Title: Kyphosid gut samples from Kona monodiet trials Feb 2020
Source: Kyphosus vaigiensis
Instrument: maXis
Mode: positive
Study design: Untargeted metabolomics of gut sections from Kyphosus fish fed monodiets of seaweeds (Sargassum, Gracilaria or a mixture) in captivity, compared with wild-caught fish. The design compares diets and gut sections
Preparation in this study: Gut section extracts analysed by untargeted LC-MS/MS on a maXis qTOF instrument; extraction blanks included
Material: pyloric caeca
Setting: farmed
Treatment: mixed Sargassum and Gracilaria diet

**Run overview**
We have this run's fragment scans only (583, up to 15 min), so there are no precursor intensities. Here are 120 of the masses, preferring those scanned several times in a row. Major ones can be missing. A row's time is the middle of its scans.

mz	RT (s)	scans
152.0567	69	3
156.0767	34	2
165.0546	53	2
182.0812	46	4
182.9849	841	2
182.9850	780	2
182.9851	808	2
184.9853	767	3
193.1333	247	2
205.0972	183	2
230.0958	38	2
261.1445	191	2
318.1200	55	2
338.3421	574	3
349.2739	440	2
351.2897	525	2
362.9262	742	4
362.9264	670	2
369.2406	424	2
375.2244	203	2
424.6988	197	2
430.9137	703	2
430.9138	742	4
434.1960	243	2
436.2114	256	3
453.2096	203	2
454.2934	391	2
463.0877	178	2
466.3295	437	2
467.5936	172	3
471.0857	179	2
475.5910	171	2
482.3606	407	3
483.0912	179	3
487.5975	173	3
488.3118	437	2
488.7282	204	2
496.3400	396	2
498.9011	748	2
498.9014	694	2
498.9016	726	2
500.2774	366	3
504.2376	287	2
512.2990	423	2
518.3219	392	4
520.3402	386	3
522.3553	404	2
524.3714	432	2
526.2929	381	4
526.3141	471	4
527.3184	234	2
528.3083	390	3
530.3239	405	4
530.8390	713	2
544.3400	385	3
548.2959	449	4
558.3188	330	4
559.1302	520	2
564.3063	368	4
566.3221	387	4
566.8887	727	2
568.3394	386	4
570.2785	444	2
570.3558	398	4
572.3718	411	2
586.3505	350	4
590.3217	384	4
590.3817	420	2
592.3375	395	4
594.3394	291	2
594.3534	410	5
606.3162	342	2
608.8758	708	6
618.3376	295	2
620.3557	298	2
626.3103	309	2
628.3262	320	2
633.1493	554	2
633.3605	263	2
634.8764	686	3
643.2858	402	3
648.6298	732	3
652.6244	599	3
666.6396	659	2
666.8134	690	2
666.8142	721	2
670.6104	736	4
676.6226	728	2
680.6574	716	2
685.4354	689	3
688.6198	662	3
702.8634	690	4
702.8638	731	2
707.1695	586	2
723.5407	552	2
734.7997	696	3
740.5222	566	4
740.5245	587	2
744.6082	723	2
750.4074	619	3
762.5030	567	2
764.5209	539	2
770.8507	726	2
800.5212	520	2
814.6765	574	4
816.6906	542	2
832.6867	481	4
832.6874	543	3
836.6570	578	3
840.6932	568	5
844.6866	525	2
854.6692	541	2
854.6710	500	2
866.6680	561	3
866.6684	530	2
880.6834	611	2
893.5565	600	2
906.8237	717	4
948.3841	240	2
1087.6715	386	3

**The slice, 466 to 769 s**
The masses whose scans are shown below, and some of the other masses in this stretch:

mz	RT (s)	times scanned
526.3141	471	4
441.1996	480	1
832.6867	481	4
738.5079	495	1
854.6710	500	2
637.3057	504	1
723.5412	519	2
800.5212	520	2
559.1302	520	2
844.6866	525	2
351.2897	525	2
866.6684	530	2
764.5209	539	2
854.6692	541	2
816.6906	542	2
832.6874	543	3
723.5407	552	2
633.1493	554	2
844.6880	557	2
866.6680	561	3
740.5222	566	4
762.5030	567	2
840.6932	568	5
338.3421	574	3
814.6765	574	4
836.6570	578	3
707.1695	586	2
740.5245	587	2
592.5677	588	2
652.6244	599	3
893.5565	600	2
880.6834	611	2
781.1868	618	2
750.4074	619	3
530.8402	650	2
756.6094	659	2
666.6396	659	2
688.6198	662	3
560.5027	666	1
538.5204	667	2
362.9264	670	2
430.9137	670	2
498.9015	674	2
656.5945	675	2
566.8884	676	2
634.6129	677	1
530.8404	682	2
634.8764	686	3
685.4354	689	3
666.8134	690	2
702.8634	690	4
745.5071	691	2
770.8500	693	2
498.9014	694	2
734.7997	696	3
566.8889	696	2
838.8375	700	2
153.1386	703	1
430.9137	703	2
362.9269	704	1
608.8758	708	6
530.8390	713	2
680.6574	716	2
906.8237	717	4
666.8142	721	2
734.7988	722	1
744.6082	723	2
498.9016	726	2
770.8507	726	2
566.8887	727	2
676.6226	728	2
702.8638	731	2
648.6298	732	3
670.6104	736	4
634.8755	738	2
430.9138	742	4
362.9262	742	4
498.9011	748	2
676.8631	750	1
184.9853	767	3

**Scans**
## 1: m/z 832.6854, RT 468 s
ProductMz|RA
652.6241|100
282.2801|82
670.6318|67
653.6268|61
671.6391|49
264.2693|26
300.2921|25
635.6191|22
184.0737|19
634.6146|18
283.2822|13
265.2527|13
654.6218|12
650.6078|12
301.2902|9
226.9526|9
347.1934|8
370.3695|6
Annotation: C47H94NO10+; most likely C47H93NO10 as [M+H]+. No structure assigned. Estimated probability 0.99.
Assigned peaks: m/z 264.2693 C18H34N+; m/z 265.2527 C18H33O+; m/z 282.2801 C18H36NO+; m/z 301.2902 C22H37+; m/z 370.3695 C23H48NO2+; m/z 634.6146 C41H80NO3+; m/z 650.6078 C41H80NO4+; m/z 652.6241 C41H82NO4+

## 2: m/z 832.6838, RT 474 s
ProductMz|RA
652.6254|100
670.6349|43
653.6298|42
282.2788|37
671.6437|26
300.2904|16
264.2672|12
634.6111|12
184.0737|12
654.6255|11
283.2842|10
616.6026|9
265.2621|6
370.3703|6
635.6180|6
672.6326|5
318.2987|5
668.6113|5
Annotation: C47H94NO10+; most likely C47H93NO10 as [M+H]+. No structure assigned. Estimated probability 0.99.
Assigned peaks: m/z 282.2788 C18H36NO+; m/z 300.2904 C18H38NO2+; m/z 652.6254 C41H82NO4+; m/z 670.6349 C41H84NO5+

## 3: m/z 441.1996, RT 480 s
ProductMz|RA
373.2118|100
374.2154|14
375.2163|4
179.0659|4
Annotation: Best ion formula, uncertain: C22H30N2NaO6+. Estimated probability 0.54.
Assigned peaks: m/z 373.2118 C21H29N2O4+ loss of CHNaO2
Structure candidates for C22H30N2O6 [M+Na]+, most likely first: moxicoumone, Cc1cc(=O)oc2cc(OCCN3CCOCC3)cc(OCCN3CCOCC3)c12 (10%); other (90%)

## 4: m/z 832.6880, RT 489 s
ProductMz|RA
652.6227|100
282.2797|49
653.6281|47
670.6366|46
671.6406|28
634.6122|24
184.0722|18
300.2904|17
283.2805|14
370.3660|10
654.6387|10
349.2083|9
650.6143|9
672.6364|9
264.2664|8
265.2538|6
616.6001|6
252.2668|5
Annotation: C47H94NO10+; most likely C47H93NO10 as [M+H]+. No structure assigned. Estimated probability 0.98.
Assigned peaks: m/z 265.2538 C18H33O+; m/z 282.2797 C18H36NO+; m/z 300.2904 C18H38NO2+; m/z 634.6122 C41H80NO3+; m/z 652.6227 C41H82NO4+; m/z 654.6387 C41H84NO4+; m/z 670.6366 C41H84NO5+

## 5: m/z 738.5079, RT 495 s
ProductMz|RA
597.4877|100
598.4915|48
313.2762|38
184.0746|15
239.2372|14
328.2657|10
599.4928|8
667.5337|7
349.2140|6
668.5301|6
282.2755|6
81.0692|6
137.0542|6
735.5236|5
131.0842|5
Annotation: The ion is best explained as C41H73NO8P+.
Assigned peaks: m/z 81.0692 C6H9+; m/z 239.2372 C16H31O+; m/z 313.2762 C22H35N+•; m/z 349.2140 C17H34O5P+; m/z 597.4877 C39H65O4+

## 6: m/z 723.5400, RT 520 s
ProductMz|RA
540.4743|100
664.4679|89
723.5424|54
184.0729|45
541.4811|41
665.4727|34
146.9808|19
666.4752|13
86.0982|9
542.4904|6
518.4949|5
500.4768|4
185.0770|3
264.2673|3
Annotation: C39H77N2NaO6P+; most likely C39H77N2O6P as [M+Na]+. No structure assigned. Estimated probability 0.99.
Assigned peaks: m/z 518.4949 C34H64NO2+; m/z 540.4743 C34H63NNaO2+; m/z 542.4904 C34H65NNaO2+; m/z 664.4679 C36H68NNaO6P+ loss of C3H9N; m/z 723.5424 precursor

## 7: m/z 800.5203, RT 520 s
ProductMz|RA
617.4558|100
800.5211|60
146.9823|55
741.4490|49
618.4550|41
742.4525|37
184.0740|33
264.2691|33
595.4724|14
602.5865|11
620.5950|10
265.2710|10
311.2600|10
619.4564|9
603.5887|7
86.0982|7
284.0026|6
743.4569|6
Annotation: C44H76NNaO8P+; most likely C44H76NO8P as [M+Na]+. No structure assigned. Estimated probability 0.92. Likely class: Glycerophospholipids.
Assigned peaks: m/z 146.9823 C2H5NaO4P+; m/z 264.2691 C18H34N+; m/z 595.4724 C39H63O4+; m/z 741.4490 C41H67NaO8P+ loss of C3H9N; m/z 800.5211 precursor

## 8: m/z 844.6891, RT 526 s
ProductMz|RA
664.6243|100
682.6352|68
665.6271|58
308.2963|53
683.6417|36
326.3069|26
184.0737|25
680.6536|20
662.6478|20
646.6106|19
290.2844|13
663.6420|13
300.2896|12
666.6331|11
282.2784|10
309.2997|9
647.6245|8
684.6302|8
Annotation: C48H94NO10+; most likely C48H93NO10 as [M+H]+. No structure assigned. Estimated probability 0.97. Likely class: Sphingolipids.
Assigned peaks: m/z 290.2844 C20H36N+; m/z 300.2896 C18H38NO2+; m/z 664.6243 C42H82NO4+; m/z 680.6536 C43H86NO4+; m/z 682.6352 C42H84NO5+; m/z 684.6302 C45H82NO3+

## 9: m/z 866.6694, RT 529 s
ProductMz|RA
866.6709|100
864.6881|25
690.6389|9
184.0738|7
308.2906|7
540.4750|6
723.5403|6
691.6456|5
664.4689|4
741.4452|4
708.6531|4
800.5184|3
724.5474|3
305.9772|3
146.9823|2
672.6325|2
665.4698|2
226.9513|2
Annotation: Composition C48H93NNaO10+; not identified further. This ion alone may not settle the call.

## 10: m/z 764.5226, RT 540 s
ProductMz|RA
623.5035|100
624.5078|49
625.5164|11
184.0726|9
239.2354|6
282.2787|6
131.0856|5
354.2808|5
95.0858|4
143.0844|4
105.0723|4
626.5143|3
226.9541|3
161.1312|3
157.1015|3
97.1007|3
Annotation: Composition C43H75NO8P+; not identified further. Estimated probability 0.99. Likely class: Glycerophospholipids.
Assigned peaks: m/z 95.0858 C7H11+; m/z 131.0856 C10H11+; m/z 184.0726 C5H15NO4P+; m/z 282.2787 C18H36NO+; m/z 623.5035 C41H67O4+

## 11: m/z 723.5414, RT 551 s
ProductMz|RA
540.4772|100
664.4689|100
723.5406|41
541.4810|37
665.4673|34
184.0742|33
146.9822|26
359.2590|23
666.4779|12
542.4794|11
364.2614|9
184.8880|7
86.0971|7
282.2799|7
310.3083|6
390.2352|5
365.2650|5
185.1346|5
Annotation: C39H77N2NaO6P+; most likely C39H77N2O6P as [M+Na]+. No structure assigned. Estimated probability 0.97.
Assigned peaks: m/z 86.0971 C5H12N+; m/z 146.9822 C2H5NaO4P+; m/z 282.2799 C18H36NO+; m/z 664.4689 C36H68NNaO6P+ loss of C3H9N; m/z 723.5406 precursor

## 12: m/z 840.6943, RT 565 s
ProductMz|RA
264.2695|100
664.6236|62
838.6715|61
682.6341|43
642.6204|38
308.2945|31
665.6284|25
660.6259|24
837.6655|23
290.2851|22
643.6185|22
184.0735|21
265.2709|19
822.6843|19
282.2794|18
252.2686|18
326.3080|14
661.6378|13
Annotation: C49H94NO9+; most likely C49H93NO9 as [M+H]+. No structure assigned. Estimated probability 0.90. Likely class: Sphingolipids.
Assigned peaks: m/z 252.2686 C17H34N+; m/z 264.2695 C18H34N+; m/z 282.2794 C18H36NO+; m/z 290.2851 C20H36N+; m/z 308.2945 C20H38NO+; m/z 642.6204 C43H80NO2+; m/z 643.6185 C47H79+; m/z 664.6236 C42H82NO4+; m/z 682.6341 C42H84NO5+; m/z 822.6843 C49H92NO8+ loss of H2O

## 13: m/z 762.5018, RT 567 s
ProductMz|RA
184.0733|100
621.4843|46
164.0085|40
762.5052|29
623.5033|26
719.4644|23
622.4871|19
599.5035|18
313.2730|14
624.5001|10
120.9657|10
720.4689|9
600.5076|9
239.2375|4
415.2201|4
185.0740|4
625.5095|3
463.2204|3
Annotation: Best ion formula, uncertain: C41H74NNaO8P+. This scan alone may not settle the call. Estimated probability 0.90.
Assigned peaks: m/z 164.0085 C2H8NNaO4P+; m/z 239.2375 C16H31O+; m/z 313.2730 C19H37O3+; m/z 621.4843 C39H66NaO4+; m/z 624.5001 C40H66NO4+; m/z 719.4644 C39H69NaO8P+ loss of C2H5N; m/z 762.5052 precursor

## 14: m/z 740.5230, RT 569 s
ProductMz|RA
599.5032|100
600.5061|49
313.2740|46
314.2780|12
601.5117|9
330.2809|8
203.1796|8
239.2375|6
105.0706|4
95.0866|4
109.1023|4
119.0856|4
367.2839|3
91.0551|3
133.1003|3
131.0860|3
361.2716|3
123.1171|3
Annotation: PE 36:4, C41H74NO8P, [M+H]+; phosphatidylethanolamine by its class-specific fragments.
Assigned peaks: m/z 105.0706 C8H9+; m/z 203.1796 C15H23+; m/z 239.2375 C16H31O+; m/z 313.2740 C19H37O3+; m/z 599.5032 C39H67O4+

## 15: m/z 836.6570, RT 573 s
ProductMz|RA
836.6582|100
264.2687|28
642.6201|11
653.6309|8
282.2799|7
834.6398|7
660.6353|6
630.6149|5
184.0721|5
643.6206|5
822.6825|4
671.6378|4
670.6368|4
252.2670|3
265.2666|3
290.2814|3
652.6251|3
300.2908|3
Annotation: A weak lead: HexCer 41:1;O3, C47H91NO9, [M+Na]+. This ion alone may not settle the call. Estimated probability 0.65.
Assigned peaks: m/z 264.2687 C18H34N+; m/z 282.2799 C18H36NO+; m/z 290.2814 C18H37NNa+; m/z 300.2908 C18H38NO2+; m/z 630.6149 C40H81NNaO2+; m/z 642.6201 C43H80NO2+; m/z 652.6251 C41H82NO4+; m/z 670.6368 C41H84NO5+; m/z 836.6582 precursor

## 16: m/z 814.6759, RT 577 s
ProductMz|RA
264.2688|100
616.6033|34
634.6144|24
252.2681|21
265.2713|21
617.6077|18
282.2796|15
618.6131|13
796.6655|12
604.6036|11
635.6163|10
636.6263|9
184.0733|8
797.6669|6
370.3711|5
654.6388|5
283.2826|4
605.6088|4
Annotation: Appears at about the same time as scan 15, and together they fit one molecule, C47H91NO9, as [M+Na]+ there and [M+H]+ here. So this ion is probably C47H92NO9+.
Assigned peaks: m/z 252.2681 C17H34N+; m/z 264.2688 C18H34N+; m/z 282.2796 C18H36NO+; m/z 604.6036 C40H78NO2+; m/z 616.6033 C41H78NO2+; m/z 634.6144 C41H80NO3+; m/z 654.6388 C41H84NO4+; m/z 796.6655 C47H90NO8+ loss of H2O

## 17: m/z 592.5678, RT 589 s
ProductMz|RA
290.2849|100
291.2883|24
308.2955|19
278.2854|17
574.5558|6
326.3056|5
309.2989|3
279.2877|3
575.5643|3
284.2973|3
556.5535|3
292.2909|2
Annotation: Probably Cer 38:2;O2, C38H73NO3, as [M+H]+. Estimated probability 0.70.
Assigned peaks: m/z 278.2854 C19H36N+; m/z 290.2849 C20H36N+; m/z 308.2955 C20H38NO+; m/z 326.3056 C20H40NO2+; m/z 574.5558 C38H72NO2+ loss of H2O

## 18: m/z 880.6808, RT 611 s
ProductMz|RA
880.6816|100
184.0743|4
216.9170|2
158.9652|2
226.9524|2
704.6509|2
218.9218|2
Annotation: The ion is best explained as C51H95NO8P+.
Assigned peaks: m/z 184.0743 C5H15NO4P+; m/z 880.6816 precursor

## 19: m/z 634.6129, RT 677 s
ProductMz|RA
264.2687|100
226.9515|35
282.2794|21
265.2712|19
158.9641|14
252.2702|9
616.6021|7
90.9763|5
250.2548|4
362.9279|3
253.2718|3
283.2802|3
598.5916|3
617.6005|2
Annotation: Cer 18:1;O2/23:1, C41H79NO3, [M+H]+; ceramide by its class-specific fragments. Double-bond positions are not determined.
Assigned peaks: m/z 264.2687 C18H34N+; m/z 282.2794 C18H36NO+; m/z 616.6021 C41H78NO2+ loss of H2O

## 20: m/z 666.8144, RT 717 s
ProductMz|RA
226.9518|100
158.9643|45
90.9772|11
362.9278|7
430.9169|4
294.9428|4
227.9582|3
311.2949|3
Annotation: Reads as inorganic or metal-containing ion. Estimated probability 0.80.

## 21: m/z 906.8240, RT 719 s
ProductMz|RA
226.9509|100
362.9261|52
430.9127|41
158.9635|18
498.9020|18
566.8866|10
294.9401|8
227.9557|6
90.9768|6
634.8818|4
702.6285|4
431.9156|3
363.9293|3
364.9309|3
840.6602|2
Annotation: Reads as salt cluster ion. Estimated probability 0.90.

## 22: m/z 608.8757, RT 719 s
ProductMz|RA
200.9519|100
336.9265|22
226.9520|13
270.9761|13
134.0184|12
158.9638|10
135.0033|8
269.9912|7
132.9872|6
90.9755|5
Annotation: Reads as inorganic or metal-containing ion. Estimated probability 0.80.

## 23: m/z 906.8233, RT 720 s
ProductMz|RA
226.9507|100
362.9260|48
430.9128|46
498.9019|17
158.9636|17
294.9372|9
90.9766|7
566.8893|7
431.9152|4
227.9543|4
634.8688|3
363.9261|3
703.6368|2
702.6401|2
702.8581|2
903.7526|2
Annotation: Reads as salt cluster ion. Estimated probability 0.90.

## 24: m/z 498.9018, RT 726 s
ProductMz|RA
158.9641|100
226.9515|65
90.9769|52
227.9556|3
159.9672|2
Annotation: Reads as salt cluster ion. Estimated probability 0.96.

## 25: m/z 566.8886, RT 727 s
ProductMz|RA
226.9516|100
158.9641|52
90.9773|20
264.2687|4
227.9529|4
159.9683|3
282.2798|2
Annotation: Reads as salt cluster ion. Estimated probability 0.80.

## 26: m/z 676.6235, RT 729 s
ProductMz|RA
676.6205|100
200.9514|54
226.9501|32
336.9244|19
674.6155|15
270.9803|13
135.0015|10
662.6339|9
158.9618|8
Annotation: Reads as inorganic or metal-containing ion. Estimated probability 0.80.

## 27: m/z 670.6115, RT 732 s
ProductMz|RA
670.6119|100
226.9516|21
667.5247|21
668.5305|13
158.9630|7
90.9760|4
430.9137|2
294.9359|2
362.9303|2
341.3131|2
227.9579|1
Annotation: Composition C42H81NNaO3+; not identified further. This ion alone may not settle the call.

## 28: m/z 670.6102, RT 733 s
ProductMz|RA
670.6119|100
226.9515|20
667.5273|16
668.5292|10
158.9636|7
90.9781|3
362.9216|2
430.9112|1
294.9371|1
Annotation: Composition C42H81NNaO3+; not identified further. This ion alone may not settle the call.

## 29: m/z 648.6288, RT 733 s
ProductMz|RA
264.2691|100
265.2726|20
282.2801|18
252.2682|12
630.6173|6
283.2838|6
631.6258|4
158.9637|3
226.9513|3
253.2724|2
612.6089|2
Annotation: Lipid: Cer 18:1;O2/24:1 (C42H81NO3, [M+H]+). Double-bond positions are not determined.
Assigned peaks: m/z 252.2682 C17H34N+; m/z 264.2691 C18H34N+; m/z 282.2801 C18H36NO+; m/z 630.6173 C42H80NO2+ loss of H2O

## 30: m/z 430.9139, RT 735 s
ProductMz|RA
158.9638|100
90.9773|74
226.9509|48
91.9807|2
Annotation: Reads as salt cluster ion. Estimated probability 0.84.

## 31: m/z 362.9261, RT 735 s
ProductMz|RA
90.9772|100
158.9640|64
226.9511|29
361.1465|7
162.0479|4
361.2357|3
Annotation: Reads as salt cluster ion. Estimated probability 0.80.

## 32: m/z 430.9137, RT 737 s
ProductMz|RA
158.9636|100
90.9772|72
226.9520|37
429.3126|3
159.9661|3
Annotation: Reads as salt cluster ion. Estimated probability 0.84.

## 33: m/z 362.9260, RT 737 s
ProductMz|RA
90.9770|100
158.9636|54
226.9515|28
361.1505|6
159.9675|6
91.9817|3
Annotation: Reads as salt cluster ion. Estimated probability 0.80.

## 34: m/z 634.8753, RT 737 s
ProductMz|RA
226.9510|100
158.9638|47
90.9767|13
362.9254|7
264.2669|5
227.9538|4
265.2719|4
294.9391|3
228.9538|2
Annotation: Reads as salt cluster ion. Estimated probability 0.80.

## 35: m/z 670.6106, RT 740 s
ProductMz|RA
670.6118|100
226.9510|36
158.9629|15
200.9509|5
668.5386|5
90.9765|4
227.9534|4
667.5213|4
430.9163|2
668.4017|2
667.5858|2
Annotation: Comes out with scan 29, and the two masses fit one molecule, C42H81NO3, as [M+H]+ there and [M+Na]+ here. Without that clue: Reads as inorganic or metal-containing ion. Estimated probability 0.80.

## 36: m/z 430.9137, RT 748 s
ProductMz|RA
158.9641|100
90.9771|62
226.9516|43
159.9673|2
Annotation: Reads as salt cluster ion. Estimated probability 0.84.

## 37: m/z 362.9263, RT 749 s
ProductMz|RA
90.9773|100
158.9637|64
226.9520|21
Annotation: Reads as salt cluster ion. Estimated probability 0.94.

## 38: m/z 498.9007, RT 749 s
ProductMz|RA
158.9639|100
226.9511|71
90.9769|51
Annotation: Reads as salt cluster ion. Estimated probability 0.96.

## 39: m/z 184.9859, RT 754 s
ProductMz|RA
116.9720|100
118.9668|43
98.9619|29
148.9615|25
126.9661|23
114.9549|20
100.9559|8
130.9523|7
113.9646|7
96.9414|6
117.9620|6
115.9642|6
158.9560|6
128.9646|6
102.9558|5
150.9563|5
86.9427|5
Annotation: Reads as inorganic or metal-containing ion. Estimated probability 0.80.

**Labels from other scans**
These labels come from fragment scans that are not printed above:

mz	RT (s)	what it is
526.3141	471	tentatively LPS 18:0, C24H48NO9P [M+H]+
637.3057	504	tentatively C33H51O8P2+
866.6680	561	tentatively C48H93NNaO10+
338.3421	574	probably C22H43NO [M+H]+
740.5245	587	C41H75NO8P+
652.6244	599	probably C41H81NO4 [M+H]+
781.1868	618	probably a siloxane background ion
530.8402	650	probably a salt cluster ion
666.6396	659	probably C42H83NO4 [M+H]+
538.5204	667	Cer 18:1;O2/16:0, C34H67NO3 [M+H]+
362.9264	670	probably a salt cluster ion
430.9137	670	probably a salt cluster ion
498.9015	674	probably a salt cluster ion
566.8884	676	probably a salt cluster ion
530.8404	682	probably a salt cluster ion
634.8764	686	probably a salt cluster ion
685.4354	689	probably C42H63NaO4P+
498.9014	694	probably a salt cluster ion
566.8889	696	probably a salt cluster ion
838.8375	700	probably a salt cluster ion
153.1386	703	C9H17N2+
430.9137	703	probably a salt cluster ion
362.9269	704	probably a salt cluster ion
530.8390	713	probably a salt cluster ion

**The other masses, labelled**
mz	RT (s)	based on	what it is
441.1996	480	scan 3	tentatively C22H30N2NaO6+
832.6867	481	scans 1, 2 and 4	probably C47H93NO10 [M+H]+
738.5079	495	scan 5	C41H73NO8P+
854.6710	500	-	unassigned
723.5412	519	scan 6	probably C39H77N2O6P [M+Na]+
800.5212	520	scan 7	probably C44H76NO8P [M+Na]+
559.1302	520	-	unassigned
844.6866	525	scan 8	probably C48H93NO10 [M+H]+
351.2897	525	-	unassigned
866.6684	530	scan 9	probably C48H93NNaO10+
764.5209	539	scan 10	C43H75NO8P+
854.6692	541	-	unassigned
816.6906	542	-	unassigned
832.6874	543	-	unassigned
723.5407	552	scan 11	probably C39H77N2O6P [M+Na]+
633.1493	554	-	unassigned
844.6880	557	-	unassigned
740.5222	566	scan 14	PE 36:4, C41H74NO8P [M+H]+
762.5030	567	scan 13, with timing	probably [M+Na]+ of the molecule that gives 740.5222 (PE 36:4)
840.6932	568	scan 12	probably C49H93NO9 [M+H]+
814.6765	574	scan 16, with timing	probably [M+H]+ of the molecule that gives 836.6570 (tentatively HexCer 41:1;O3)
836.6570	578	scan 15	tentatively HexCer 41:1;O3, C47H91NO9 [M+Na]+
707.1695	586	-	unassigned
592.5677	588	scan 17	likely Cer 38:2;O2, C38H73NO3 [M+H]+
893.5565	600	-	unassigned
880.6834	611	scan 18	C51H95NO8P+
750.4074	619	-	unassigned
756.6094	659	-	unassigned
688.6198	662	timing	probably [M+Na]+ of the molecule that gives 666.6396 (C42H83NO4)
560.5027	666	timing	probably [M+Na]+ of the molecule that gives 538.5204 (Cer 18:1;O2/16:0)
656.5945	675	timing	probably [M+Na]+ of the molecule that gives 634.6129 (Cer 18:1;O2/23:1)
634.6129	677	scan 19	Cer 18:1;O2/23:1, C41H79NO3 [M+H]+
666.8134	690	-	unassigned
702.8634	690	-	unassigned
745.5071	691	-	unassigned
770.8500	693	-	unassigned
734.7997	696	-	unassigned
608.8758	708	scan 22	probably an inorganic or metal-containing ion
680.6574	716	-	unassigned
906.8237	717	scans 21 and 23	probably a salt cluster ion
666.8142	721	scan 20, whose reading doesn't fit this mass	unassigned
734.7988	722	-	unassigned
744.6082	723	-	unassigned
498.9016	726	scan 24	probably a salt cluster ion
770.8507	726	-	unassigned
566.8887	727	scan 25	probably a salt cluster ion
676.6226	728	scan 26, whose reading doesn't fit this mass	unassigned
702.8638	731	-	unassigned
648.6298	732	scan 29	Cer 18:1;O2/24:1, C42H81NO3 [M+H]+
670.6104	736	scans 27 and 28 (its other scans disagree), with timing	probably [M+Na]+ of the molecule that gives 648.6298 (Cer 18:1;O2/24:1)
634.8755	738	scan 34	probably a salt cluster ion
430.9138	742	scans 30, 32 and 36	probably a salt cluster ion
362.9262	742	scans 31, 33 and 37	probably a salt cluster ion
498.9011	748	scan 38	probably a salt cluster ion
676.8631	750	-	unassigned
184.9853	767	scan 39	probably an inorganic or metal-containing ion

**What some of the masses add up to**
- At 566 s, 2 masses probably come from one molecule, PE 36:4 (C41H74NO8P): 740.5222 [M+H]+ and 762.5030 [M+Na]+.
- At 578 s, 2 masses probably come from one molecule, tentatively HexCer 41:1;O3 (C47H91NO9): 836.6570 [M+Na]+ and 814.6765 [M+H]+.
- At 659 s, 2 masses probably come from one molecule, C42H83NO4: 666.6396 [M+H]+ and 688.6198 [M+Na]+.
- At 667 s, 2 masses probably come from one molecule, Cer 18:1;O2/16:0 (C34H67NO3): 538.5204 [M+H]+ and 560.5027 [M+Na]+.
- At 677 s, 2 masses probably come from one molecule, Cer 18:1;O2/23:1 (C41H79NO3): 634.6129 [M+H]+ and 656.5945 [M+Na]+.
- At 732 s, 2 masses probably come from one molecule, Cer 18:1;O2/24:1 (C42H81NO3): 648.6298 [M+H]+ and 670.6104 [M+Na]+.